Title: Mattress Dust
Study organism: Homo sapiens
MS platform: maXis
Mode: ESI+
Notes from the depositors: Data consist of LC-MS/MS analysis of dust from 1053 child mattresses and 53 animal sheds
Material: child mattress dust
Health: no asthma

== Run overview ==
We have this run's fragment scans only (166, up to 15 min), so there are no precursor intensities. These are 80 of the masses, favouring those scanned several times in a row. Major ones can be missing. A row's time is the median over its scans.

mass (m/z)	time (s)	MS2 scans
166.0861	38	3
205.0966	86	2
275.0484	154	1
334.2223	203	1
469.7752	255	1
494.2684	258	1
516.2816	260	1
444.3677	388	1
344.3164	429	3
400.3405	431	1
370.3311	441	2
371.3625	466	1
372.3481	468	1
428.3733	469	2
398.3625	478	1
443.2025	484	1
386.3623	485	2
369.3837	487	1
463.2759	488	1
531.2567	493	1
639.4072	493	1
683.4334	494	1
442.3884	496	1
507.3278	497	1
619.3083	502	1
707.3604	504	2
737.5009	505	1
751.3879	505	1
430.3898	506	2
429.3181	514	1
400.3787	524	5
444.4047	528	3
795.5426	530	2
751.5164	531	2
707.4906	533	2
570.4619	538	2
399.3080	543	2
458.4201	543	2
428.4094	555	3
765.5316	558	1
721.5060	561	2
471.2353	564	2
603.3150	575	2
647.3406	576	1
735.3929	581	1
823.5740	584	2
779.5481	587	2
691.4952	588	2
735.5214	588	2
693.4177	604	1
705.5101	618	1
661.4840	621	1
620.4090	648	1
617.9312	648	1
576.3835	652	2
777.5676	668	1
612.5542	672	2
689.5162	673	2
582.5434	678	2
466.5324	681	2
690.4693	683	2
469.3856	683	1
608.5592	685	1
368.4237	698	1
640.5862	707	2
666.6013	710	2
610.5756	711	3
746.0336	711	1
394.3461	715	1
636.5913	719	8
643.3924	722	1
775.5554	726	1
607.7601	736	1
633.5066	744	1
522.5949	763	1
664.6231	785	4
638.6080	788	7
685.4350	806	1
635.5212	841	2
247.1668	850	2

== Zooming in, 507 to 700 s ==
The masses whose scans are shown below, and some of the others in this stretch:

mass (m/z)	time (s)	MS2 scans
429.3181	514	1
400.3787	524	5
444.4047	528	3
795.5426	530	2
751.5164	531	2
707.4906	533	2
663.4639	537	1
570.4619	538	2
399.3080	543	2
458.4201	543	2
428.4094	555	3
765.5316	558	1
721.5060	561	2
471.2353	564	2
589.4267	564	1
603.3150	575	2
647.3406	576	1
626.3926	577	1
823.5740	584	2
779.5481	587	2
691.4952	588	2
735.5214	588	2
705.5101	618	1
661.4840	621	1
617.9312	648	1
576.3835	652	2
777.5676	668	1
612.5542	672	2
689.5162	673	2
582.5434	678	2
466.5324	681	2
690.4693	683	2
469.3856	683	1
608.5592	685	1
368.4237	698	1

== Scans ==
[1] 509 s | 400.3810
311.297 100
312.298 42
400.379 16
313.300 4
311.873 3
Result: Tentatively 2-hydroxyethyl-dimethyl-(2-octadecanoyloxyethyl)azanium, CCCCCCCCCCCCCCCCCC(=O)OCC[N+](C)(C)CCO or a related isomer (C24H50NO3, [M]+). Estimated probability 0.59.
Assigned peaks: 311.297 C20H39O2+ | 400.379 C24H50NO3+ (precursor)

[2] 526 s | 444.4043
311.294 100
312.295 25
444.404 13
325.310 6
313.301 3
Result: Best ion formula, uncertain: C26H54NO4+. Estimated probability 0.68.
Candidates for C26H54NO4 [M]+, with the chance of each: CCCCCCCCCCCCCCCCCC(=O)OCC[N+](C)(C)CCOCCO (in silico) 0.11 | something else 0.89
Assigned peaks: 311.294 C20H39O2+ | 325.310 C21H41O2+ | 444.404 C26H54NO4+ (precursor)

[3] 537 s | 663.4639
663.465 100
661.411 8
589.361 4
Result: Best ion formula, uncertain: C33H68NaO11+. Another ion of the same compound would help confirm this.

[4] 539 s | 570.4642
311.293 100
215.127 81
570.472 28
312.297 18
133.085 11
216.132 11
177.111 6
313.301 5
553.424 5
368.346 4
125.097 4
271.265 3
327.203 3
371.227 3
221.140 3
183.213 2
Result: C29H64NO9+; most likely C29H60O9 as [M+NH4]+. No structure assigned. This scan alone may not settle the call. Estimated probability 0.80.
Candidates for C29H60O9 [M+NH4]+, with the chance of each: CCCCCCCCCCCCCOCCOCCOCCOCCOCCOCCOCCOCCO 0.20 | CC(C)CCCCCCCCCCOCCOCCOCCOCCOCCOCCOCCOCCO 0.07 | something else 0.73
Assigned peaks: 133.085 C6H13O3+ | 177.111 C8H17O4+ | 215.127 C11H19O4+ | 311.293 C20H39O2+

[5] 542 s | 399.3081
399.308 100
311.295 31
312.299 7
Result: Tentatively 2-[2-[2-(2-tridecan-7-yloxyethoxy)ethoxy]ethoxy]ethanol, CCCCCCC(CCCCCC)OCCOCCOCCOCCO or a related isomer (C21H44O5, [M+Na]+). Estimated probability 0.51. Class: Organooxygen compounds. Another ion of the same compound would help confirm this.
Assigned peaks: 311.295 C20H39O2+ | 399.308 C21H44NaO5+ (precursor)

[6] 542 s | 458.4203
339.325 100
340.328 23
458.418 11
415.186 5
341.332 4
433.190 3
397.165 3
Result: Candidate ion formulas, none certain: C27H56NO4+ 0.42.

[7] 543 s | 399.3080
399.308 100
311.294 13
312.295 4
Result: Tentatively 2-[2-[2-(2-tridecan-7-yloxyethoxy)ethoxy]ethoxy]ethanol, CCCCCCC(CCCCCC)OCCOCCOCCOCCO or a related isomer (C21H44O5, [M+Na]+). Another ion of the same compound would help confirm this. Estimated probability 0.52.
Assigned peaks: 311.294 C20H39O2+ | 399.308 C21H44NaO5+ (precursor)

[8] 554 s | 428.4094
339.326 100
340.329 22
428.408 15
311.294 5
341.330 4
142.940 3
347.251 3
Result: C26H54NO3+; most likely C26H54NO3 as [M]+. No structure assigned. Estimated probability 0.81.
Candidates for C26H54NO3 [M]+, with the chance of each: CCCCCCCCCCCCCCCCCCCC(=O)OCC[N+](C)(C)CCO (in silico) 0.17 | something else 0.83
Assigned peaks: 311.294 C20H39O2+ | 339.326 C22H43O2+ | 428.408 C26H54NO3+ (precursor)

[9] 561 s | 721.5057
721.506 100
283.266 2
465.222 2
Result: C36H74NaO12+; most likely C36H74O12 as [M+Na]+. No structure assigned. Estimated probability 0.88. Class: Organooxygen compounds. Another ion of the same compound would help confirm this.
Assigned peaks: 283.266 C18H35O2+ | 721.506 C36H74NaO12+ (precursor)

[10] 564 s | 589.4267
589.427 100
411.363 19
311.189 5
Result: Best ion formula, uncertain: C32H61O9+. This scan alone may not settle the call. Estimated probability 0.79.
Candidates for C32H60O9 [M+H]+, with the chance of each: C=C(C)C(=O)OCCOCCOCCOCCOCCOCCOC(=O)CCCCCCCCCCCCCCC 0.17 | something else 0.83
Assigned peaks: 411.363 C29H47O+ | 589.427 C32H61O9+ (precursor)

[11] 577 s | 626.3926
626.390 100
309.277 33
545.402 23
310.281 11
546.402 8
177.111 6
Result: Candidate ion formulas, none certain: C30H62NO8P2+ 0.08.

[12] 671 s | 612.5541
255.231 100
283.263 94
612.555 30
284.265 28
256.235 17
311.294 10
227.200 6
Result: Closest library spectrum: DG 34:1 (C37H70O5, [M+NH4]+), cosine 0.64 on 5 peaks; too weak to name it.

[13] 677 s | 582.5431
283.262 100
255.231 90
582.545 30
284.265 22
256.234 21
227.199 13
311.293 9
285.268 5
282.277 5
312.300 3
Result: Best ion formula, uncertain: C36H72NO4+. Estimated probability 0.82.
Assigned peaks: 227.199 C14H27O2+ | 255.231 C16H31O2+ | 282.277 C18H36NO+ | 283.262 C18H35O2+ | 311.293 C20H39O2+ | 582.545 C36H72NO4+ (precursor)

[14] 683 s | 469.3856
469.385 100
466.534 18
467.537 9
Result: Composition C26H54NaO5+; not identified further. Another ion of the same compound would help confirm this.

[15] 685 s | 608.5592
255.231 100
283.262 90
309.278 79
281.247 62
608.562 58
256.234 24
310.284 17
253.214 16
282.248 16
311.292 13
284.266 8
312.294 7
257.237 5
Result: Best ion formula, uncertain: C38H74NO4+. Estimated probability 0.76.
Candidates for C38H74NO4 [M]+, with the chance of each: CCCCCCCCC=CCCCCCCCC(=O)OCC[N+](C)(C)CCOC(=O)CCCCCCCCCCCCC (in silico) 0.20 | something else 0.80
Assigned peaks: 253.214 C16H29O2+ | 255.231 C16H31O2+ | 281.247 C18H33O2+ | 283.262 C18H35O2+ | 309.278 C20H37O2+ | 311.292 C20H39O2+ | 608.562 C38H74NO4+ (precursor)

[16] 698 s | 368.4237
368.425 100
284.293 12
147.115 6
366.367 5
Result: Best ion formula, uncertain: C25H54N+.

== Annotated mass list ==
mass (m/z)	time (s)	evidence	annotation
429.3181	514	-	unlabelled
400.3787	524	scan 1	tentatively 2-hydroxyethyl-dimethyl-(2-octadecanoyloxyethyl)azanium or an isomer, C24H50NO3 [M]+, usually a lab contaminant
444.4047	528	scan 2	tentatively C26H54NO4+
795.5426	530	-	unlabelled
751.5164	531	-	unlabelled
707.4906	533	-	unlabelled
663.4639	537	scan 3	tentatively C33H68NaO11+
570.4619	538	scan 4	probably C29H60O9 [M+NH4]+
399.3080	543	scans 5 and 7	tentatively 2-[2-[2-(2-tridecan-7-yloxyethoxy)ethoxy]ethoxy]ethanol or an isomer, C21H44O5 [M+Na]+, usually a lab contaminant
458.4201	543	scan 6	unlabelled
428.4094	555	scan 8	probably C26H54NO3 [M]+
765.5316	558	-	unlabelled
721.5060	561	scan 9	probably C36H74O12 [M+Na]+
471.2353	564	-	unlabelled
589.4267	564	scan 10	tentatively C32H61O9+
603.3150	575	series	probably an ethoxylated polymer, one of a series 44.026 Da apart in neutral mass
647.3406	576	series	probably an ethoxylated polymer, one of a series 44.026 Da apart in neutral mass
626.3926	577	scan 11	unlabelled
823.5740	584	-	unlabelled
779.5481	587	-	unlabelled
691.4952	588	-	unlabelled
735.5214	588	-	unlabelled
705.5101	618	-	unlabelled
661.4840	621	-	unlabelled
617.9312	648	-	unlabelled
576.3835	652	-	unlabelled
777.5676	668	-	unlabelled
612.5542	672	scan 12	unlabelled
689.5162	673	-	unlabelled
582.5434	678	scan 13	tentatively C36H72NO4+
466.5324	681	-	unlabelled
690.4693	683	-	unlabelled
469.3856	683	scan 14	probably C26H54NaO5+
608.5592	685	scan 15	tentatively C38H74NO4+
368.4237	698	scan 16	tentatively C25H54N+